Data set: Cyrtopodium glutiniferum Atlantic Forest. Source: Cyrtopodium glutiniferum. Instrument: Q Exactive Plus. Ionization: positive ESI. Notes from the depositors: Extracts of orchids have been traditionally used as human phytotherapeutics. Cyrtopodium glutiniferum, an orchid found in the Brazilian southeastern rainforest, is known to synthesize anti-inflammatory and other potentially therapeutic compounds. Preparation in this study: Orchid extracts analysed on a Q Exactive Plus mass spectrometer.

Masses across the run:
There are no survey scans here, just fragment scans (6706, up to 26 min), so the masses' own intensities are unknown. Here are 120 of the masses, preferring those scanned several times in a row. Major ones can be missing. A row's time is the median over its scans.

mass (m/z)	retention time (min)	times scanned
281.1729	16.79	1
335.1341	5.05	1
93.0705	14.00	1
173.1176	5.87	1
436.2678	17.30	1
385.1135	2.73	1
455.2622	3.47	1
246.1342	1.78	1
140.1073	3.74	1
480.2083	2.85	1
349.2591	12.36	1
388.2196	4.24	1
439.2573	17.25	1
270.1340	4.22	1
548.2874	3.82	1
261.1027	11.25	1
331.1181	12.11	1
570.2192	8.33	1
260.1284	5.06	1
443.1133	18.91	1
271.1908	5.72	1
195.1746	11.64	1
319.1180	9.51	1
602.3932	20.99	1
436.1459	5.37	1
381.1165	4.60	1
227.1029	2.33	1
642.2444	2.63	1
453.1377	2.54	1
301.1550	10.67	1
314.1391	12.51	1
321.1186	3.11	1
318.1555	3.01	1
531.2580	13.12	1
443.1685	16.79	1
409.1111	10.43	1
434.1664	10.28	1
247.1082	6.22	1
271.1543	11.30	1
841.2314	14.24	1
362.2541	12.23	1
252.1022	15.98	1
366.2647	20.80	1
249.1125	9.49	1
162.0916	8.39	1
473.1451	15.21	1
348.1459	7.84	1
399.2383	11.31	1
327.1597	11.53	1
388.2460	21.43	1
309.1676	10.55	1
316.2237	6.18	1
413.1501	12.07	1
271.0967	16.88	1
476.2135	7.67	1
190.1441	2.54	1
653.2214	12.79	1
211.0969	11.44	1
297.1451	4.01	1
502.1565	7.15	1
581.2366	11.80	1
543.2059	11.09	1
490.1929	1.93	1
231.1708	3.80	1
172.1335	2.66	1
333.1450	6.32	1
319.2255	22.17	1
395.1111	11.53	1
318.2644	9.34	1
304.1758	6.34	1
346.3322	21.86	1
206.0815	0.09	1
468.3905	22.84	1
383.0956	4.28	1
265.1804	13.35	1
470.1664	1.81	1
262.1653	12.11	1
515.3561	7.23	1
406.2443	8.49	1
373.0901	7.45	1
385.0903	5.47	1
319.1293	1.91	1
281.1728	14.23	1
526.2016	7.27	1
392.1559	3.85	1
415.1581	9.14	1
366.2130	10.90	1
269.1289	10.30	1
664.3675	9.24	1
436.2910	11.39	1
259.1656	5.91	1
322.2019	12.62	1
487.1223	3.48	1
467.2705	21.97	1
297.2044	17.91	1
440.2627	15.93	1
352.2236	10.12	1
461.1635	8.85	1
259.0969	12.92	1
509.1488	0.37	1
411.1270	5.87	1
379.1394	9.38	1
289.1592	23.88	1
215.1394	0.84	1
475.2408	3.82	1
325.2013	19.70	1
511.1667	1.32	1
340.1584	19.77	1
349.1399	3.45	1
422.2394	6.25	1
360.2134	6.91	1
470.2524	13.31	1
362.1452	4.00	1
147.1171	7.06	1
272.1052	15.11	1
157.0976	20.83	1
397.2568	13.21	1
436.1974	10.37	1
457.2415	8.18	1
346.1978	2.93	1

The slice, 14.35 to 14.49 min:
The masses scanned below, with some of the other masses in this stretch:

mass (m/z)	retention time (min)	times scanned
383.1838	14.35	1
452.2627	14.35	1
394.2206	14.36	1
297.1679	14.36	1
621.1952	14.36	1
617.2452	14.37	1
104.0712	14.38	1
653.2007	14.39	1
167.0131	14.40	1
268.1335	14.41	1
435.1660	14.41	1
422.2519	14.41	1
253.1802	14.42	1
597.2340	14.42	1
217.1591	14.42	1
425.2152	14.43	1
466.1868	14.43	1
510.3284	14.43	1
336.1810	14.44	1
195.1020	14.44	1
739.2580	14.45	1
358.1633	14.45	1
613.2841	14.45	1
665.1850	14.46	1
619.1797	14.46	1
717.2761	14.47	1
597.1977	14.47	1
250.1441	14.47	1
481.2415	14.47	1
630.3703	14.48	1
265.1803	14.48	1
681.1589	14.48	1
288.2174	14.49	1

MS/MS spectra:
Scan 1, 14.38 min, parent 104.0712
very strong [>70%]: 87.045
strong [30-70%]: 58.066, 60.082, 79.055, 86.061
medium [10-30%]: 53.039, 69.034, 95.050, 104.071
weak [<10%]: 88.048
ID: Likely formula C4H9NO2 ([M+H]+, ion C4H10NO2+). Estimated probability 0.99.
Assigned peaks:
- 58.066 C3H8N+ loss of CH2O2
- 60.082 C3H10N+ loss of CO2
- 69.034 C4H5O+ loss of H2O + NH3
- 86.061 C4H8NO+ loss of H2O
- 87.045 C4H7O2+ loss of NH3
- 104.071 precursor
Candidates for C4H9NO2 [M+H]+, with the chance of each:
- gamma-Aminobutyric acid, NCCCC(=O)O: 0.16
- none of these: 0.84

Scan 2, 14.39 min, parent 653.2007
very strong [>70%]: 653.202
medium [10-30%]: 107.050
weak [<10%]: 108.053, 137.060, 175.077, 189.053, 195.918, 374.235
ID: Likely formula C32H38O12 ([M+K]+, ion C32H38KO12+). This ion alone may not settle the call. Estimated probability 0.75.
Assigned peaks:
- 107.050 C7H7O+
- 137.060 C8H9O2+
- 175.077 C11H11O2+
- 189.053 C6H14KO4+
- 653.202 precursor

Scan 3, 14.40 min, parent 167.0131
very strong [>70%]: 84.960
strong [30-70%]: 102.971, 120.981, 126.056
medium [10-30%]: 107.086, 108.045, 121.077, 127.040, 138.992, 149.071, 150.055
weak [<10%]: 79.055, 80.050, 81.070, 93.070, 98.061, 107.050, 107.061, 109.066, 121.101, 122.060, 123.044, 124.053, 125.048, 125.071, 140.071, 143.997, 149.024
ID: Likely calcium adduct ion: CaC5H7N2O2+. Estimated probability 0.65.

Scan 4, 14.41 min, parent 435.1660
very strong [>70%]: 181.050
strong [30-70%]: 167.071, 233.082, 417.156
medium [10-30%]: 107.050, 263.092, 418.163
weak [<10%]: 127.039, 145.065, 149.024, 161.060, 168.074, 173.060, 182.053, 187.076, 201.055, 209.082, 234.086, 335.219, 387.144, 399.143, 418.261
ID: Tentatively Ciwujiatone, COc1cc(C(=O)C2COC(c3cc(OC)c(O)c(OC)c3)C2CO)cc(OC)c1O or a related isomer (C22H26O9, [M+H]+). Estimated probability 0.52. Class: Furanoid lignans.
Assigned peaks:
- 107.050 C7H7O+
- 127.039 C6H7O3+
- 145.065 C10H9O+
- 149.024 C8H5O3+
- 161.060 C10H9O2+
- 167.071 C9H11O3+
- 173.060 C11H9O2+
- 181.050 C9H9O4+
- 187.076 C12H11O2+
- 201.055 C12H9O3+
- 209.082 C11H13O4+
- 233.082 C13H13O4+
- 263.092 C14H15O5+
- 417.156 C22H25O8+ loss of H2O
Candidates for C22H26O9 [M+H]+, with the chance of each:
- Ciwujiatone, COc1cc(C(=O)C2COC(c3cc(OC)c(O)c(OC)c3)C2CO)cc(OC)c1O: 0.30
- none of these: 0.70

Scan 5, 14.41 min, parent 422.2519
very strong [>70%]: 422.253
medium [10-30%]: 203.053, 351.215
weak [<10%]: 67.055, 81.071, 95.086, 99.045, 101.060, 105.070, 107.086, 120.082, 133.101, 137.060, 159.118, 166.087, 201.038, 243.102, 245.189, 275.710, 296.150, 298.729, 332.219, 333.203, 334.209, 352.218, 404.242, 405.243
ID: Likely formula C21H37NO6 ([M+Na]+, ion C21H37NNaO6+).

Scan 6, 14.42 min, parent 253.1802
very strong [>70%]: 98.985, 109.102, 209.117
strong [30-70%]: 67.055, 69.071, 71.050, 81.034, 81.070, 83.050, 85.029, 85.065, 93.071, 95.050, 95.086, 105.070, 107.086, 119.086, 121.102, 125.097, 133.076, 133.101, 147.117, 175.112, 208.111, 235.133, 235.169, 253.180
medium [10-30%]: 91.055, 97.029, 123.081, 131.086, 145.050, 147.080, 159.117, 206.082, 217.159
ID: Likely formula C15H24O3 ([M+H]+, ion C15H25O3+). Estimated probability 0.81.
Assigned peaks:
- 67.055 C5H7+
- 69.071 C5H9+
- 71.050 C4H7O+
- 81.034 C5H5O+
- 81.070 C6H9+
- 83.050 C5H7O+
- 85.029 C4H5O2+
- 85.065 C5H9O+
- 91.055 C7H7+
- 93.071 C7H9+
- 95.050 C6H7O+
- 95.086 C7H11+
- 97.029 C5H5O2+
- 105.070 C8H9+
- 107.086 C8H11+
- 109.102 C8H13+
- 119.086 C9H11+
- 121.102 C9H13+
- 123.081 C8H11O+
- 125.097 C8H13O+
- 131.086 C10H11+
- 133.101 C10H13+
- 147.117 C11H15+
- 159.117 C12H15+
- 175.112 C12H15O+
- 217.159 C15H21O+ loss of 2 H2O
- 253.180 precursor

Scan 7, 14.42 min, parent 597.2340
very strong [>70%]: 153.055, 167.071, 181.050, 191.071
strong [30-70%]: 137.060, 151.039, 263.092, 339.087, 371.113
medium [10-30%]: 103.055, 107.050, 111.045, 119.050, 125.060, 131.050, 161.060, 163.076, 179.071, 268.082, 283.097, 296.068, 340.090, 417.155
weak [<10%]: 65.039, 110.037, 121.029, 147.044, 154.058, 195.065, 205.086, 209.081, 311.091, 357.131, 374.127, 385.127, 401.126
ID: Ion formula C32H37O11+; adduct and structure open. Estimated probability 0.98. Class: Furanoid lignans.
Assigned peaks:
- 65.039 C5H5+
- 103.055 C8H7+
- 107.050 C7H7O+
- 111.045 C6H7O2+
- 119.050 C8H7O+
- 121.029 C7H5O2+
- 125.060 C7H9O2+
- 131.050 C9H7O+
- 137.060 C8H9O2+
- 147.044 C9H7O2+
- 151.039 C8H7O3+
- 153.055 C8H9O3+
- 161.060 C10H9O2+
- 163.076 C10H11O2+
- 167.071 C9H11O3+
- 179.071 C10H11O3+
- 181.050 C9H9O4+
- 191.071 C11H11O3+
- 205.086 C12H13O3+
- 263.092 C14H15O5+
- 283.097 C17H15O4+
- 371.113 C20H19O7+
- 401.126 C21H21O8+

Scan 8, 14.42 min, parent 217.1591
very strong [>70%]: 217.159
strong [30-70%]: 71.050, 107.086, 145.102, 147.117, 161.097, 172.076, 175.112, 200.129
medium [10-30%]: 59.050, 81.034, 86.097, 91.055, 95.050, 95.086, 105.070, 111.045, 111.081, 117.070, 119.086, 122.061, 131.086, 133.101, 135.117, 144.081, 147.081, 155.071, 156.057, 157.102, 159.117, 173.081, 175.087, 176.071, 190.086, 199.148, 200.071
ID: Appears at about the same time as scan 6, and together they fit one molecule, C15H24O3, as [M+H]+ there and [M+H-2H2O]+ here. Without that clue: Mass differences fit H2O to 199.148, C3H6 to 175.112, C4H8 to 161.097. Fragments with one fitting formula: 157.102 C12H13+, 147.117 C11H15+, 147.081 C10H11O+, 145.102 C11H13+, 133.101 C10H13+, 131.086 C10H11+, 119.086 C9H11+, 117.070 C9H9+, 111.081 C7H11O+, 107.086 C8H11+, 105.070 C8H9+, 95.086 C7H11+, 95.050 C6H7O+, 91.055 C7H7+, 81.034 C5H5O+, 71.050 C4H7O+. Commonly read as 91.055 (benzyl or tropylium), though other structures fit. No confident formula. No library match.

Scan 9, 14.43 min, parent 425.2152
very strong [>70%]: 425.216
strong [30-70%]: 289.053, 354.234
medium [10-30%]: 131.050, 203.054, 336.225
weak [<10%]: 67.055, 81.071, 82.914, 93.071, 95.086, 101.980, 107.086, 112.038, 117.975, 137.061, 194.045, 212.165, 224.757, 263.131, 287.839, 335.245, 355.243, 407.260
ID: Fragments with one fitting formula: 107.086 C8H11+, 95.086 C7H11+, 81.071 C6H9+. No confident formula. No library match.

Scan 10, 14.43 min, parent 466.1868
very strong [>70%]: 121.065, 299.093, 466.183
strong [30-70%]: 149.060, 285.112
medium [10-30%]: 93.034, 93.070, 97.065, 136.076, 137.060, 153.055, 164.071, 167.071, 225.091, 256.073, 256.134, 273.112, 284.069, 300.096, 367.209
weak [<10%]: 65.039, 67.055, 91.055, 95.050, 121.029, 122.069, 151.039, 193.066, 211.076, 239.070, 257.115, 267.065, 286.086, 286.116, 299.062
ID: Fragments with one fitting formula: 136.076 C8H10NO+, 121.065 C8H9O+, 121.029 C7H5O2+, 97.065 C6H9O+, 95.050 C6H7O+, 93.070 C7H9+, 93.034 C6H5O+, 91.055 C7H7+, 67.055 C5H7+, 65.039 C5H5+. No confident formula. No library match.

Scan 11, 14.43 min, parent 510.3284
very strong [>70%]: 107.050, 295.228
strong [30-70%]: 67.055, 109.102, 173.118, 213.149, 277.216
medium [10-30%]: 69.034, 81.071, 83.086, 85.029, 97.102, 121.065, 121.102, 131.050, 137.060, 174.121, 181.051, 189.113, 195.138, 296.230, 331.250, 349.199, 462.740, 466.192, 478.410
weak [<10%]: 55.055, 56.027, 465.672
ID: Likely formula C24H44O10 ([M+NH4]+, ion C24H48NO10+). Estimated probability 0.96.
Assigned peaks:
- 55.055 C4H7+
- 67.055 C5H7+
- 69.034 C4H5O+
- 81.071 C6H9+
- 83.086 C6H11+
- 85.029 C4H5O2+
- 97.102 C7H13+
- 107.050 C7H7O+
- 109.102 C8H13+
- 121.065 C8H9O+
- 121.102 C9H13+
- 131.050 C9H7O+
- 137.060 C8H9O2+
- 173.118 C9H17O3+
- 181.051 C9H9O4+
- 189.113 C9H17O4+
- 213.149 C12H21O3+
- 331.250 C18H35O5+

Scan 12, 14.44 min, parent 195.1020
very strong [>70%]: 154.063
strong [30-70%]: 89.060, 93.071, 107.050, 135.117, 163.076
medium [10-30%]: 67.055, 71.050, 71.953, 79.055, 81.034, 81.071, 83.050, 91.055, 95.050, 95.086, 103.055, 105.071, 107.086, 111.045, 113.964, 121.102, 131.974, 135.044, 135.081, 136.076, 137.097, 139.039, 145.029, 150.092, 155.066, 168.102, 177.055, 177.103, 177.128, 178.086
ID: [M+H]+ of C11H14O3; probably Methoxyeugenol, C=CCc1cc(OC)c(O)c(OC)c1 or a near isomer. Estimated probability 0.73.
Assigned peaks:
- 67.055 C5H7+
- 71.050 C4H7O+
- 79.055 C6H7+
- 81.034 C5H5O+
- 81.071 C6H9+
- 83.050 C5H7O+
- 91.055 C7H7+
- 93.071 C7H9+
- 95.050 C6H7O+
- 95.086 C7H11+
- 103.055 C8H7+ loss of C3H8O3
- 105.071 C8H9+ loss of C3H6O3
- 107.050 C7H7O+ loss of C4H8O2
- 107.086 C8H11+ loss of C3H4O3
- 111.045 C6H7O2+ loss of C5H8O
- 121.102 C9H13+ loss of C2H2O3
- 135.044 C8H7O2+ loss of C3H8O
- 135.081 C9H11O+ loss of C2H4O2
- 137.097 C9H13O+ loss of C2H2O2
- 139.039 C7H7O3+ loss of C4H8
- 154.063 C8H10O3+•
- 163.076 C10H11O2+ loss of CH4O
Candidates for C11H14O3 [M+H]+, with the chance of each:
- Methoxyeugenol, C=CCc1cc(OC)c(O)c(OC)c1: 0.21
- none of these: 0.79

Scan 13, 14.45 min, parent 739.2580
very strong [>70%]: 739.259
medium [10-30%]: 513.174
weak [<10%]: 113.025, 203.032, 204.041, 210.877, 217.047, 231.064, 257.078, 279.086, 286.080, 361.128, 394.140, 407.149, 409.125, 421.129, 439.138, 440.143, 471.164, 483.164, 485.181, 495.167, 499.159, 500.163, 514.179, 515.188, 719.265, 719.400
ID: Likely formula C36H44O15 ([M+Na]+, ion C36H44NaO15+). Estimated probability 0.92.
Assigned peaks:
- 203.032 C9H8NaO4+
- 204.041 C9H9NaO4+•
- 231.064 C11H12NaO4+
- 279.086 C12H16NaO6+
- 361.128 C17H22NaO7+
- 394.140 C21H23NaO6+•
- 407.149 C22H24NaO6+
- 421.129 C24H21O7+
- 439.138 C22H24NaO8+
- 471.164 C23H28NaO9+
- 483.164 C24H28NaO9+
- 485.181 C24H30NaO9+
- 495.167 C27H27O9+
- 499.159 C24H28NaO10+
- 513.174 C25H30NaO10+
- 739.259 precursor

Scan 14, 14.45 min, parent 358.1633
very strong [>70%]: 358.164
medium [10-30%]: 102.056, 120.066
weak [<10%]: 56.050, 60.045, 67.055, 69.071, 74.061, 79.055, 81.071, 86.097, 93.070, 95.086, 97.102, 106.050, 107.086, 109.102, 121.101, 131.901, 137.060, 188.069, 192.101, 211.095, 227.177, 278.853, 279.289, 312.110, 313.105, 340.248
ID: Likely formula C18H25NO5 ([M+Na]+, ion C18H25NNaO5+). Estimated probability 0.95. Class: Carboxylic acids and derivatives.
Assigned peaks:
- 56.050 C3H6N+
- 60.045 C2H6NO+
- 67.055 C5H7+
- 69.071 C5H9+
- 74.061 C3H8NO+
- 79.055 C6H7+
- 81.071 C6H9+
- 86.097 C5H12N+
- 93.070 C7H9+
- 95.086 C7H11+
- 97.102 C7H13+
- 102.056 C4H8NO2+
- 106.050 C3H8NO3+
- 107.086 C8H11+
- 109.102 C8H13+
- 120.066 C4H10NO3+
- 121.101 C9H13+
- 137.060 C8H9O2+
- 188.069 C9H11NNaO2+
- 192.101 C9H15NNaO2+
- 211.095 C9H16NaO4+
- 313.105 C16H18NaO5+ loss of C2H7N
- 358.164 precursor
Candidates for C18H25NO5 [M+Na]+, with the chance of each:
- 9-[[(1S)-1-carboxy-2-phenylethyl]amino]-9-oxononanoic acid, O=C(O)CCCCCCCC(=O)NC(Cc1ccccc1)C(=O)O (in silico): 0.10
- none of these: 0.90

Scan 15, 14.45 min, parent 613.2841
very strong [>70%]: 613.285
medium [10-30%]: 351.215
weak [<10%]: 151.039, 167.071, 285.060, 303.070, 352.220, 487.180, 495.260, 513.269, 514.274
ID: Likely formula C28H46O13 ([M+Na]+, ion C28H46NaO13+). Estimated probability 0.95.
Assigned peaks:
- 151.039 C8H7O3+
- 167.071 C9H11O3+
- 285.060 C10H14NaO8+
- 303.070 C10H16NaO9+
- 351.215 C18H32NaO5+
- 513.269 C24H42NaO10+
- 613.285 precursor

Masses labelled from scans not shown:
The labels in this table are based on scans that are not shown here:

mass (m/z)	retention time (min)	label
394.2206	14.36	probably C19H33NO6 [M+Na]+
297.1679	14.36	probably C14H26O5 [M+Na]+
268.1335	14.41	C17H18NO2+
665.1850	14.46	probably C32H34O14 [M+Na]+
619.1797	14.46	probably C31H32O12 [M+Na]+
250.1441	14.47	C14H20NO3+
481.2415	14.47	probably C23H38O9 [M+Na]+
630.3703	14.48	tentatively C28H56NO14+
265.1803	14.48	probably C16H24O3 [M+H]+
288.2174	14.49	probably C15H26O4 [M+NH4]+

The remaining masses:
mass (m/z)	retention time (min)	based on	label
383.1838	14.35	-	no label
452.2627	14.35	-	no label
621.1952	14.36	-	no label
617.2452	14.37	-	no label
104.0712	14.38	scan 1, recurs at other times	probably C4H9NO2 [M+H]+ (perhaps background, or a peak's tail)
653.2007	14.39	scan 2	probably C32H38O12 [M+K]+
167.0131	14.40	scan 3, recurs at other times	probably a calcium adduct ion (perhaps background, or a peak's tail)
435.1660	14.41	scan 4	tentatively Ciwujiatone or an isomer, C22H26O9 [M+H]+
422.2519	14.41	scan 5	probably C21H37NO6 [M+Na]+
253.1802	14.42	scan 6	probably C15H24O3 [M+H]+
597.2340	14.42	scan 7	C32H37O11+
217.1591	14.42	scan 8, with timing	probably [M+H-2H2O]+ of the molecule that gives 253.1802 (C15H24O3)
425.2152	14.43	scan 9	no label
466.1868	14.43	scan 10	no label
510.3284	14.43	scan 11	probably C24H44O10 [M+NH4]+
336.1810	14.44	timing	probably [M+H]+ of the molecule that gives 358.1633 (C18H25NO5)
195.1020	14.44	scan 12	likely Methoxyeugenol or an isomer, C11H14O3 [M+H]+
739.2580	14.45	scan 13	probably C36H44O15 [M+Na]+
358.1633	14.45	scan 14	probably C18H25NO5 [M+Na]+
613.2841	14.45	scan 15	probably C28H46O13 [M+Na]+
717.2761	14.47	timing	probably [M+H]+ of the molecule that gives 739.2580 (C36H44O15)
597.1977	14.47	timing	probably [M+H]+ of the molecule that gives 619.1797 (C31H32O12)
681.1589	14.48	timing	probably [M+K]+ of the molecule that gives 665.1850 (C32H34O14)

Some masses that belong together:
- At 14.42 min, 2 masses probably come from one molecule, C15H24O3: 253.1802 [M+H]+ and 217.1591 [M+H-2H2O]+.
- At 14.45 min, 2 masses probably come from one molecule, C36H44O15: 739.2580 [M+Na]+ and 717.2761 [M+H]+.
- At 14.45 min, 2 masses probably come from one molecule, C18H25NO5: 358.1633 [M+Na]+ and 336.1810 [M+H]+.
- At 14.46 min, 2 masses probably come from one molecule, C32H34O14: 665.1850 [M+Na]+ and 681.1589 [M+K]+.
- At 14.46 min, 2 masses probably come from one molecule, C31H32O12: 619.1797 [M+Na]+ and 597.1977 [M+H]+.